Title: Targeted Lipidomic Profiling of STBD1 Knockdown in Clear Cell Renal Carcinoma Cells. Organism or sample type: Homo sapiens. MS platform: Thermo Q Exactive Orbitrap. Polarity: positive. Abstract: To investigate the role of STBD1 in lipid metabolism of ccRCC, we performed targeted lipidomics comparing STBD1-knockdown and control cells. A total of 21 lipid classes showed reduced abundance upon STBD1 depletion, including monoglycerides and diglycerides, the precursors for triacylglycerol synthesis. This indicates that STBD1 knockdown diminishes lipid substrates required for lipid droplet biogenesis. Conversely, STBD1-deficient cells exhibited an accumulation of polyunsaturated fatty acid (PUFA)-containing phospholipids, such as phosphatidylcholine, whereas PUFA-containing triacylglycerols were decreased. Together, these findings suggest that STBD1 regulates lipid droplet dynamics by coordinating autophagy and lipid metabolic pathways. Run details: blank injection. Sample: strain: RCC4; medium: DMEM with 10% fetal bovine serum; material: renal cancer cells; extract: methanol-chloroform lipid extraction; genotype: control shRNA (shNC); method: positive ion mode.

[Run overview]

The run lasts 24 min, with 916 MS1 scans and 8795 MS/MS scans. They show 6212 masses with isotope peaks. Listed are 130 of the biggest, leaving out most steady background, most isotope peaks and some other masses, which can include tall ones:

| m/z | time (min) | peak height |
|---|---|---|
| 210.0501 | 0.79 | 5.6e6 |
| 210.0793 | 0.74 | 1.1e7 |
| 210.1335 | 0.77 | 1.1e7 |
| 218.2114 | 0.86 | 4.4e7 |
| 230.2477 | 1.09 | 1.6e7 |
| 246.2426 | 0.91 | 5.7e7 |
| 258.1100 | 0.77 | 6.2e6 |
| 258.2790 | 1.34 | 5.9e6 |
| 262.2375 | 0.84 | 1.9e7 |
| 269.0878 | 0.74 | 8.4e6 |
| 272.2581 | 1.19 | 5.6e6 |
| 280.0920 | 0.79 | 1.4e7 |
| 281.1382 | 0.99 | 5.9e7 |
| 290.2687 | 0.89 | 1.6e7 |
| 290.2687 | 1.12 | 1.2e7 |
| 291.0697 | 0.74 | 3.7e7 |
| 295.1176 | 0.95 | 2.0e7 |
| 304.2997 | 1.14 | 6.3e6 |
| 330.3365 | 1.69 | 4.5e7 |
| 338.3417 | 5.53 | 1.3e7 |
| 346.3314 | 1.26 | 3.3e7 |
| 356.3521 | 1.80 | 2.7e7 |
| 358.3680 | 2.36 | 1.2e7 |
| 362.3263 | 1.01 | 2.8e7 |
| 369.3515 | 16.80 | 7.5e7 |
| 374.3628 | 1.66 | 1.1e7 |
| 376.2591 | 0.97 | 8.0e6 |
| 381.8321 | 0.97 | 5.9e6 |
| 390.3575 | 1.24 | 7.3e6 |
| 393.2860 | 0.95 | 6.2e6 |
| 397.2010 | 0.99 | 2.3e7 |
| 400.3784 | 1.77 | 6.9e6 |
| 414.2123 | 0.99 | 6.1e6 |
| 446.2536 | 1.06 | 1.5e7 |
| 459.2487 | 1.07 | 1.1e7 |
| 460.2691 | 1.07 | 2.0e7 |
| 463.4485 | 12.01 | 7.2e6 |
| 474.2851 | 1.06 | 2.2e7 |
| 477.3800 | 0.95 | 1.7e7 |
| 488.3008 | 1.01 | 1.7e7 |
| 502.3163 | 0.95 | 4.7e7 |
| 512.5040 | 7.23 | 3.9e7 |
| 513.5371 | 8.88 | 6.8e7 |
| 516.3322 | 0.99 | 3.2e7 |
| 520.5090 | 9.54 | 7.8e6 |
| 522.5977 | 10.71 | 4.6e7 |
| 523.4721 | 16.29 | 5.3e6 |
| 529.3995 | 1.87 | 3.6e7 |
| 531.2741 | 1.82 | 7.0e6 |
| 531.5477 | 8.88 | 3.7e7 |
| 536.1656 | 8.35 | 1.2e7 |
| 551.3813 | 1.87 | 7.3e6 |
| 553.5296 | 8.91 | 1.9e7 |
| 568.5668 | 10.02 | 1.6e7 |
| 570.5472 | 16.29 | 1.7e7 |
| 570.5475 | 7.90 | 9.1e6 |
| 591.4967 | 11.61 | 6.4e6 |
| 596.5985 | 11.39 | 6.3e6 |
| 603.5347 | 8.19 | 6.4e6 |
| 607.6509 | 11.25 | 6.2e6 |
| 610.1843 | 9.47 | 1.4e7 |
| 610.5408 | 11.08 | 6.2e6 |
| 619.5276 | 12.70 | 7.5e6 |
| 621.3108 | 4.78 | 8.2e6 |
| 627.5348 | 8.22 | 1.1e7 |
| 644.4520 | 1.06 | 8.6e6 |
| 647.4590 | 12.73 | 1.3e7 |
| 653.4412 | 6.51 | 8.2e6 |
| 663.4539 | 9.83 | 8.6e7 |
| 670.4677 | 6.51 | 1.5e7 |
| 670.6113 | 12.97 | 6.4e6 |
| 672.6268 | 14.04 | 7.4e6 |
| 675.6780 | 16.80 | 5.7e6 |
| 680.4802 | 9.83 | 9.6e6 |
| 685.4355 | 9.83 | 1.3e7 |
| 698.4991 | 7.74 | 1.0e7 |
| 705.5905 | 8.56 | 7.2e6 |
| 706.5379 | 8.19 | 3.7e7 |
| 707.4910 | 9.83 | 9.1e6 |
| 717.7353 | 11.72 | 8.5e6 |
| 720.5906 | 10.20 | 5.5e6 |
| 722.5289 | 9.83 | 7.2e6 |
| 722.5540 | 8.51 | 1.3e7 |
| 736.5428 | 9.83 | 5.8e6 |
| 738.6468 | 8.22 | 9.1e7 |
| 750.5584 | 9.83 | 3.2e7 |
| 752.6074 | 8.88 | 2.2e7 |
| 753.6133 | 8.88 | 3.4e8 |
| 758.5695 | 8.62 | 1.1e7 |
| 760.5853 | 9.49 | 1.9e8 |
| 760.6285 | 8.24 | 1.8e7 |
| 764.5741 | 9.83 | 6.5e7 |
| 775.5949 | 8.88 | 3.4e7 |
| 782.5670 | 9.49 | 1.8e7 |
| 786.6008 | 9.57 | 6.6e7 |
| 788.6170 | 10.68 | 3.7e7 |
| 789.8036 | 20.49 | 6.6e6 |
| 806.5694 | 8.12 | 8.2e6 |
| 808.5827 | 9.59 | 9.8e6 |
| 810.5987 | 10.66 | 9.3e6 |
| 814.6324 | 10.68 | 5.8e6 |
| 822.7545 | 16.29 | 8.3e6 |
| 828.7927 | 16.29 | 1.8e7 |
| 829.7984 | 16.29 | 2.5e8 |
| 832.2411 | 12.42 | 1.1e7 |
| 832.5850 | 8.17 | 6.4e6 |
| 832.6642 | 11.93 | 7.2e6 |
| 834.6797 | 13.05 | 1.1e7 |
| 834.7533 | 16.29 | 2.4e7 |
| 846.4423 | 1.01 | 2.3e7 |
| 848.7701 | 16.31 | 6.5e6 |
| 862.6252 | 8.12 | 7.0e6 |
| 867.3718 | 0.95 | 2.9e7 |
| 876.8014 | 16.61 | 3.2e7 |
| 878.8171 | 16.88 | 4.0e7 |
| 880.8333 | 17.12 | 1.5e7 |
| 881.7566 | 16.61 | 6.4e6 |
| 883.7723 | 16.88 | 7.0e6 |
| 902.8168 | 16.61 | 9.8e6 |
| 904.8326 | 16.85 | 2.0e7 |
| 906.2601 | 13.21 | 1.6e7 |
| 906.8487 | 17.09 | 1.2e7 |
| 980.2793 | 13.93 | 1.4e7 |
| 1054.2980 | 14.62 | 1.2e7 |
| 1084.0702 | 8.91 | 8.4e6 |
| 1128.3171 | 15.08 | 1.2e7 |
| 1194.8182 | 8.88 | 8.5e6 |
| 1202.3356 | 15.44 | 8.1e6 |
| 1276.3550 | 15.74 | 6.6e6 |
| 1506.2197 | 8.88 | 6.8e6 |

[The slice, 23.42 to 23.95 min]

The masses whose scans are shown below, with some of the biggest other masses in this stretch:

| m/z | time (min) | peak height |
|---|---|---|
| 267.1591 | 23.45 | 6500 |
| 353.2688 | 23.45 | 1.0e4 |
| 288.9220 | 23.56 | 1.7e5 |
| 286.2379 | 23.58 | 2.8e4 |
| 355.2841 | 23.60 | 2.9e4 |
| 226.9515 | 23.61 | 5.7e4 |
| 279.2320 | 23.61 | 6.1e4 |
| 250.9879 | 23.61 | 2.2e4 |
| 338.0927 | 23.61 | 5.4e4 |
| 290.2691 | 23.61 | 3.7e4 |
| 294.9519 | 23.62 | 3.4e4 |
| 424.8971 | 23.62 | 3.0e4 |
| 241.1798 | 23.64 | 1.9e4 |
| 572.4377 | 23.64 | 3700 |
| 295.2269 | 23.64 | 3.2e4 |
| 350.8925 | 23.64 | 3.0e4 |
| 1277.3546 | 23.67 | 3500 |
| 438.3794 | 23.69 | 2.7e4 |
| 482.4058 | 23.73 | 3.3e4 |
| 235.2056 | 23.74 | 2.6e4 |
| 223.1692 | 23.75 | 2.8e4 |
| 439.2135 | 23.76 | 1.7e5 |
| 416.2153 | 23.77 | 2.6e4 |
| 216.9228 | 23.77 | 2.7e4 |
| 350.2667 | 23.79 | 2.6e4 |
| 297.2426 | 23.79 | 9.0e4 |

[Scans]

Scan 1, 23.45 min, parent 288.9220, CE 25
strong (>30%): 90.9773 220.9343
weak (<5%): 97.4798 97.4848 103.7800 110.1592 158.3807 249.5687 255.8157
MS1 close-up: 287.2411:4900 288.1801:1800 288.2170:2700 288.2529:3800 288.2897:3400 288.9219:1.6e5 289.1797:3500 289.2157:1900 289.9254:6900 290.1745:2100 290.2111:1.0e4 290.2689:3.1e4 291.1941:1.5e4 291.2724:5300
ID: Reads as inorganic or metal-containing ion. This scan alone may not settle the call. Estimated probability 0.78.

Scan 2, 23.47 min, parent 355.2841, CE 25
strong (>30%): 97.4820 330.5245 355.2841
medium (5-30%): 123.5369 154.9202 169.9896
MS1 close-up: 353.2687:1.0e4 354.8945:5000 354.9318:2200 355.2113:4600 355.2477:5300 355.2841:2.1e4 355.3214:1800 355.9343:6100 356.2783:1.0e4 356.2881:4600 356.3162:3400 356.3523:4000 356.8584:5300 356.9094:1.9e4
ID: Ion formula probably C21H39O4+. This scan alone may not settle the call. Some main peaks are unassigned, so the spectrum may be mixed.

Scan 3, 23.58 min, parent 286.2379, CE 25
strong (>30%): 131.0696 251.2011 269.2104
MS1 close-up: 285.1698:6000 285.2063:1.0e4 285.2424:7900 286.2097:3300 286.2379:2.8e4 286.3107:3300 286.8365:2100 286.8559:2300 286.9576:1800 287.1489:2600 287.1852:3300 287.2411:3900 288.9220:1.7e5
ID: Ion formula C16H32NO3+; adduct and structure open. Estimated probability 0.96.
Annotated peaks: 251.2011: C16H27O2+ loss of H2O + NH3
Ranked candidates for C16H28O3 [M+NH4]+: 3-oxo-2-pentyl-cyclopentanehexanoic acid, CCCCCC1C(=O)CCC1CCCCCC(=O)O (12%); Pseudopyronine A, CCCCCCC1=C(O)CC(CCCCC)OC1=O (3%); something else (85%)

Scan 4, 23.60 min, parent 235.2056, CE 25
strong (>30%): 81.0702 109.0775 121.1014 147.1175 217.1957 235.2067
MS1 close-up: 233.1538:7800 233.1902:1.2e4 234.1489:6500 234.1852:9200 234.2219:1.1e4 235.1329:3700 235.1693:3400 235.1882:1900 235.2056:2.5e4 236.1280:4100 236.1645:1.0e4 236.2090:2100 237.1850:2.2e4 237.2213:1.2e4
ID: Ion formula C16H27O+; adduct and structure open. Estimated probability 0.96.
Annotated peaks: 81.0702: C6H9+ loss of C10H18O; 121.1014: C9H13+ loss of C7H14O; 147.1175: C11H15+ loss of C5H12O; 217.1957: C16H25+ loss of H2O; 235.2067: C16H27O+ precursor

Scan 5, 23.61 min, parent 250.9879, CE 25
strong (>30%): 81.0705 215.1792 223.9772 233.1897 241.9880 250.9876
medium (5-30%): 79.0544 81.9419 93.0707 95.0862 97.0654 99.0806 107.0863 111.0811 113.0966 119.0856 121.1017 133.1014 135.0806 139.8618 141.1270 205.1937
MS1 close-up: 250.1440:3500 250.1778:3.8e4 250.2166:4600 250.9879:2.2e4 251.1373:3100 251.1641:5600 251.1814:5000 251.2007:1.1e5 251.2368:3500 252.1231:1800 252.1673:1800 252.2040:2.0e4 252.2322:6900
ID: Neutral losses: HCN to 223.9772. The spectrum may be mixed.

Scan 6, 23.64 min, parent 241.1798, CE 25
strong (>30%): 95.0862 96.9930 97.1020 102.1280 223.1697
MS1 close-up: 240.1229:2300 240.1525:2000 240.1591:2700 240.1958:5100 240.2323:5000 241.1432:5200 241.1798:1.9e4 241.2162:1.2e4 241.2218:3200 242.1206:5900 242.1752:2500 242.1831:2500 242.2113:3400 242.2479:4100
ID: Ion formula C14H25O3+; adduct and structure open. Estimated probability 0.93.
Annotated peaks: 95.0862: C7H11+ loss of C7H14O3; 97.1020: C7H13+ loss of C7H12O3; 223.1697: C14H23O2+ loss of H2O
Ranked candidates for C14H24O3 [M+H]+: 5-hydroxy-3,4-dimethyl-5-octylfuran-2-one, CCCCCCCCC1(O)OC(=O)C(C)=C1C (12%); 7,7,9,9-tetramethyl-1-oxaspiro[4.5]decane-4-carboxylic acid, CC1(C)CC(C)(C)CC2(C1)OCCC2C(=O)O (7%); something else (81%)

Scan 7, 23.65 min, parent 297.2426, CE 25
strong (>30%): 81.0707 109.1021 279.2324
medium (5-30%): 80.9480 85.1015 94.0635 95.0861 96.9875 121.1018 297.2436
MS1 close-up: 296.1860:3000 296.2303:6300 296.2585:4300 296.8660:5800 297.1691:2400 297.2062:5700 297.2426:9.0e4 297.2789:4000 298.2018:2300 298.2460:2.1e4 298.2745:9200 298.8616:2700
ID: Ion formula C18H33O3+; adduct and structure open. Estimated probability 1.00.
Annotated peaks: 81.0707: C6H9+; 85.1015: C6H13+; 95.0861: C7H11+; 109.1021: C8H13+ loss of C10H20O3; 121.1018: C9H13+ loss of C9H20O3; 279.2324: C18H31O2+ loss of H2O; 297.2436: C18H33O3+ precursor

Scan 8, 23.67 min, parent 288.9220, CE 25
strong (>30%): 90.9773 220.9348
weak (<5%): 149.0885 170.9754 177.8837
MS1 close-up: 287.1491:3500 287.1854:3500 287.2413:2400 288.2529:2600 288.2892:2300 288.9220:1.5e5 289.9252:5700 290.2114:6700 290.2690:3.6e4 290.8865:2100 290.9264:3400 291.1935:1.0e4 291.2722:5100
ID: Reads as inorganic or metal-containing ion. Estimated probability 0.65.

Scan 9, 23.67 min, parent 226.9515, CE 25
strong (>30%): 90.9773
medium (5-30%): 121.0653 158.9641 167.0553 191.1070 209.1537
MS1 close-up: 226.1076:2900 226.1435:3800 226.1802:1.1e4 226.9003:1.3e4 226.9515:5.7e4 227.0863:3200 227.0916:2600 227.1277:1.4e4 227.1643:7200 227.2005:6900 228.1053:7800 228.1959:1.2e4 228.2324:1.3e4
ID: Reads as salt cluster ion. Estimated probability 0.97.

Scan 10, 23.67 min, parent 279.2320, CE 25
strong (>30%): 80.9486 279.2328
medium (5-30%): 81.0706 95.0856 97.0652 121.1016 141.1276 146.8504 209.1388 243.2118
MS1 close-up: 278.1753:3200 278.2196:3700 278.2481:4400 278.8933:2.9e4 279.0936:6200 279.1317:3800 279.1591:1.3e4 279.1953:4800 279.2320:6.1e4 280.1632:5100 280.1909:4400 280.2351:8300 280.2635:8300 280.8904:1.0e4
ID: Ion formula probably C18H31O2+. The spectrum may be mixed.

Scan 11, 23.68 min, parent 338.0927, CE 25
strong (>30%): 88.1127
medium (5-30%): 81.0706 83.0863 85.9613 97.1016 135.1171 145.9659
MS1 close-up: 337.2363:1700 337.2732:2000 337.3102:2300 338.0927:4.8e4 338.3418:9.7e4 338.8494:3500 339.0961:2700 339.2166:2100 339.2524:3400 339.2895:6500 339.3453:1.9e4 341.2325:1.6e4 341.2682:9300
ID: By mass alone: 135.1171 C10H15+, 97.1016 C7H13+, 88.1127 C5H14N+, 83.0863 C6H11+, 81.0706 C6H9+. The spectrum may be mixed.

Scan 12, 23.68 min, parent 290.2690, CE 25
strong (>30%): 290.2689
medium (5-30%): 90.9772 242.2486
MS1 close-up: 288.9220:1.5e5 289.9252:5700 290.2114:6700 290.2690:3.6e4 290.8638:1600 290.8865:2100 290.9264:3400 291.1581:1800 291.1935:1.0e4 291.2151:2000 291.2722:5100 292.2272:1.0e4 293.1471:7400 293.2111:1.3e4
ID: Ion formula probably C16H36NO3+. This scan alone may not settle the call. Estimated probability 0.90.
Annotated peaks: 242.2486: C15H32NO+ loss of CH4O2; 290.2689: C16H36NO3+ precursor

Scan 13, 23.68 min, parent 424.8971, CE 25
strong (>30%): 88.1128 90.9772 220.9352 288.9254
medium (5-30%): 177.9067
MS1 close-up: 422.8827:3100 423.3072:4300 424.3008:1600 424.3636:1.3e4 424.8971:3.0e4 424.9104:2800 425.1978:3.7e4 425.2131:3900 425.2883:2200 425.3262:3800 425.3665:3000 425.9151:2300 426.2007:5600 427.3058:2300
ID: Reads as inorganic or metal-containing ion. Estimated probability 0.80. The spectrum may be mixed.

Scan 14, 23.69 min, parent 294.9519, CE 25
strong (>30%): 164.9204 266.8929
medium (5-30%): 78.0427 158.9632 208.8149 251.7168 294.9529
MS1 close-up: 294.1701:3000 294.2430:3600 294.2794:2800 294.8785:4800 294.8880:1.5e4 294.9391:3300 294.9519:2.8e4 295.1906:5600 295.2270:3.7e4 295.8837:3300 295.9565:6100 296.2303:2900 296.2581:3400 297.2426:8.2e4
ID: Reads as inorganic or metal-containing ion. Estimated probability 0.80. The spectrum may be mixed.

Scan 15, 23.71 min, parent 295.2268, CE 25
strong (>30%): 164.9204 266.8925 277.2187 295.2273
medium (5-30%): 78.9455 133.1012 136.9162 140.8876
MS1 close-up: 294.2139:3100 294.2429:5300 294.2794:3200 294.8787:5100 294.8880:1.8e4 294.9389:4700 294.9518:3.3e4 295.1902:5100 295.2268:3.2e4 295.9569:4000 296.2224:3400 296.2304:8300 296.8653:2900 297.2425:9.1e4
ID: Ion formula probably C18H31O3+. This scan alone may not settle the call. Some main peaks are unassigned, so the spectrum may be mixed. The spectrum may be mixed.

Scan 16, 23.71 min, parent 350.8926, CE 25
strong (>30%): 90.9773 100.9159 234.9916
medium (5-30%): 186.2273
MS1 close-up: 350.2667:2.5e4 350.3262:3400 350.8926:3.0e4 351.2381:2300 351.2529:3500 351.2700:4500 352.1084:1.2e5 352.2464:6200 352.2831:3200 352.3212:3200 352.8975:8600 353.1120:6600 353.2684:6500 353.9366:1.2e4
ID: Reads as inorganic or metal-containing ion. This scan alone may not settle the call. Estimated probability 0.78.

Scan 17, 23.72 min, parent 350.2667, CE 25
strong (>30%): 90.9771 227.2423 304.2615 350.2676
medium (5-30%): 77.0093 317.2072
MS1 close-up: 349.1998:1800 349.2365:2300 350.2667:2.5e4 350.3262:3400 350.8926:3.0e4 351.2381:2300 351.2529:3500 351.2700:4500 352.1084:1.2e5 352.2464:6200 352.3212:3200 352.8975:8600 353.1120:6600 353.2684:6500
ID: Ion formula probably C19H37NNaO3+.

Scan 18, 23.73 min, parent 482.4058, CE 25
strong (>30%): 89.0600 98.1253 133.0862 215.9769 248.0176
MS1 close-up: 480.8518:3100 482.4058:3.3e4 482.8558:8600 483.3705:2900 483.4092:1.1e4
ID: C25H56NO7+; most likely C25H52O7 as [M+NH4]+. No structure assigned. This scan alone may not settle the call. Estimated probability 0.91.
Ranked candidates for C25H52O7 [M+NH4]+: CCCCCCCCCCCCCOCCOCCOCCOCCOCCOCCO (23%); CCCCCCCCCCCC(C)OCCOCCOCCOCCOCCOCCO (in silico) (5%); something else (72%)

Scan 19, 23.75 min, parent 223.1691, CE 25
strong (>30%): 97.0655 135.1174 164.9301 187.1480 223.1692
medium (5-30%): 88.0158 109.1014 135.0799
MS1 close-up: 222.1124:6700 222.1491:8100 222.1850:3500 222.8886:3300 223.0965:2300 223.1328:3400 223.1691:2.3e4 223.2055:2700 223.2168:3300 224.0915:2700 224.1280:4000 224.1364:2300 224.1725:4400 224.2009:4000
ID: Ion formula C14H23O2+; adduct and structure open. This scan alone may not settle the call.

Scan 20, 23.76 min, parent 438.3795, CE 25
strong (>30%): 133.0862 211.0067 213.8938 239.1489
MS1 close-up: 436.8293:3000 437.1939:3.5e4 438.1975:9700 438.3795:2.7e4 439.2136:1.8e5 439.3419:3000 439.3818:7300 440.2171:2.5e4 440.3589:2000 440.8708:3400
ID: Ion formula C23H52NO6+; adduct and structure open. This scan alone may not settle the call.

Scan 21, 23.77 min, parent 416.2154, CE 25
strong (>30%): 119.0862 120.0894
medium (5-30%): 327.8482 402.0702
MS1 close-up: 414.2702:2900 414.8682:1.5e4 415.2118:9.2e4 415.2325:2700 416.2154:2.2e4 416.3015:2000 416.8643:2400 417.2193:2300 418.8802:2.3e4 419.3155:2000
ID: Ion formula probably C24H31O6+. What was isolated is the M+1 isotope of that ion.

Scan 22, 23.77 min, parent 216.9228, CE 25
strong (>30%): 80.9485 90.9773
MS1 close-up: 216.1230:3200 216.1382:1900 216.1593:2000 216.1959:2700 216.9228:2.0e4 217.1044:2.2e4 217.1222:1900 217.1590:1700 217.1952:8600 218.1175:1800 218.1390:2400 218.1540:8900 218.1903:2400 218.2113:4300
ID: Likely salt cluster ion: C2H2O4ClNa4+. Estimated probability 0.97. The spectrum may be mixed.

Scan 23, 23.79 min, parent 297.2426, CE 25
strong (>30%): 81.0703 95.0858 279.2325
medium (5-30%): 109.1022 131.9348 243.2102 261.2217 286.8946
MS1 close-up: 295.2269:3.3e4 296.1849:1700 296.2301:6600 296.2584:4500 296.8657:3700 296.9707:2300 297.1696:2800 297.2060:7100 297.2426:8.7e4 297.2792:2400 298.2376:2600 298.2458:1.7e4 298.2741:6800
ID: Ion formula C18H33O3+; adduct and structure open. Estimated probability 1.00.
Annotated peaks: 81.0703: C6H9+; 95.0858: C7H11+; 109.1022: C8H13+ loss of C10H20O3; 261.2217: C18H29O+ loss of 2 H2O; 279.2325: C18H31O2+ loss of H2O

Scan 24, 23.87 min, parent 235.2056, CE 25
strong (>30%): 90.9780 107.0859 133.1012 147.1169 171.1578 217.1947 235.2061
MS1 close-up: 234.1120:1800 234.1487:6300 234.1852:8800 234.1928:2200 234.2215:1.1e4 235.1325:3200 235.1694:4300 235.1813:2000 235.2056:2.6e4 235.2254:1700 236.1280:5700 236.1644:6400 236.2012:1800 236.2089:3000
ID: Ion formula C16H27O+; adduct and structure open. This scan alone may not settle the call.

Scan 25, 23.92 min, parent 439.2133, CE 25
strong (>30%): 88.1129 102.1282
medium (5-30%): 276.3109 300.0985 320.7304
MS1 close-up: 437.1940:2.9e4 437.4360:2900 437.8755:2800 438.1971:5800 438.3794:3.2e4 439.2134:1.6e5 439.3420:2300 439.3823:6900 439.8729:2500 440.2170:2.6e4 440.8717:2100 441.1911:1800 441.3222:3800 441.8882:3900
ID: Formula candidates: C27H27N4O2+ 0.31. By mass alone: 102.1282 C6H16N+, 88.1129 C5H14N+.

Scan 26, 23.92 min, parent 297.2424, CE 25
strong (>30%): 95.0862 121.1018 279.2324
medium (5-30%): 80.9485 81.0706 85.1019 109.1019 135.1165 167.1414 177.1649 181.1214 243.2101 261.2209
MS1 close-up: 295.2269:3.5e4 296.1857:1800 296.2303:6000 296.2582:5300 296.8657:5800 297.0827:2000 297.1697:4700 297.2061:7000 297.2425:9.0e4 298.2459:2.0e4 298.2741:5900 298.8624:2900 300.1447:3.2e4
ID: Ion formula C18H33O3+; adduct and structure open. Estimated probability 1.00.
Annotated peaks: 81.0706: C6H9+; 85.1019: C6H13+; 95.0862: C7H11+; 109.1019: C8H13+ loss of C10H20O3; 121.1018: C9H13+ loss of C9H20O3; 177.1649: C13H21+ loss of C5H12O3; 279.2324: C18H31O2+ loss of H2O

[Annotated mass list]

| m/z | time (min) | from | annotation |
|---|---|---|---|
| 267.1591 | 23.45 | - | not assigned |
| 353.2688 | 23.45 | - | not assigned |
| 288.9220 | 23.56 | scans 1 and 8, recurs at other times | probably an inorganic or metal-containing ion (perhaps background, or a peak's tail) |
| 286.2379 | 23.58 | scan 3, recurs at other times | C16H32NO3+ (perhaps background, or a peak's tail) |
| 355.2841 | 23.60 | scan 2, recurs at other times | tentatively C21H39O4+ (the spectrum may be mixed) (perhaps background, or a peak's tail) |
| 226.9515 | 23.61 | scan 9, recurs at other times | probably a salt cluster ion (perhaps background, or a peak's tail) |
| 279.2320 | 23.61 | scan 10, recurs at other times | tentatively C18H31O2+ (the spectrum may be mixed) (perhaps background, or a peak's tail) |
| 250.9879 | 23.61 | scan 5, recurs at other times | not assigned (perhaps background, or a peak's tail) |
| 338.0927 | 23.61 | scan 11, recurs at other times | not assigned (perhaps background, or a peak's tail) |
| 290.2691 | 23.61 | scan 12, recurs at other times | tentatively C16H36NO3+ (perhaps background, or a peak's tail) |
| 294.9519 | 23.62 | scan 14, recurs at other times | probably an inorganic or metal-containing ion (perhaps background, or a peak's tail) |
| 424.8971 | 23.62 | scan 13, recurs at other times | probably an inorganic or metal-containing ion (perhaps background, or a peak's tail) |
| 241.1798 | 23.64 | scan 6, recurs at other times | C14H25O3+ (perhaps background, or a peak's tail) |
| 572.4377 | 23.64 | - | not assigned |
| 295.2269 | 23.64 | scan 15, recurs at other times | tentatively C18H31O3+ (the spectrum may be mixed) (perhaps background, or a peak's tail) |
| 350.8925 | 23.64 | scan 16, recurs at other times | probably an inorganic or metal-containing ion (perhaps background, or a peak's tail) |
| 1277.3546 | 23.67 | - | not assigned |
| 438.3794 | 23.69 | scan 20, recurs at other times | probably C23H52NO6+ (perhaps background, or a peak's tail) |
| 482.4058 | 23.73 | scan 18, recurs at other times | probably C25H52O7 [M+NH4]+ (perhaps background, or a peak's tail) |
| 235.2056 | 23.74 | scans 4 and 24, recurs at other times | C16H27O+ (perhaps background, or a peak's tail) |
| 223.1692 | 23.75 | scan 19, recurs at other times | probably C14H23O2+ (perhaps background, or a peak's tail) |
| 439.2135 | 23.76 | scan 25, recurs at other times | not assigned (perhaps background, or a peak's tail) |
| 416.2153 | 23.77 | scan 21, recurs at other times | perhaps an isotope peak of C24H31O6+ (perhaps background, or a peak's tail) |
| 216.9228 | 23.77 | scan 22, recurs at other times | probably a salt cluster ion (perhaps background, or a peak's tail) |
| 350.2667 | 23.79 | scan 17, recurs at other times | tentatively C19H37NNaO3+ (perhaps background, or a peak's tail) |
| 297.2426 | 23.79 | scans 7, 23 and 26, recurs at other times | C18H33O3+ (perhaps background, or a peak's tail) |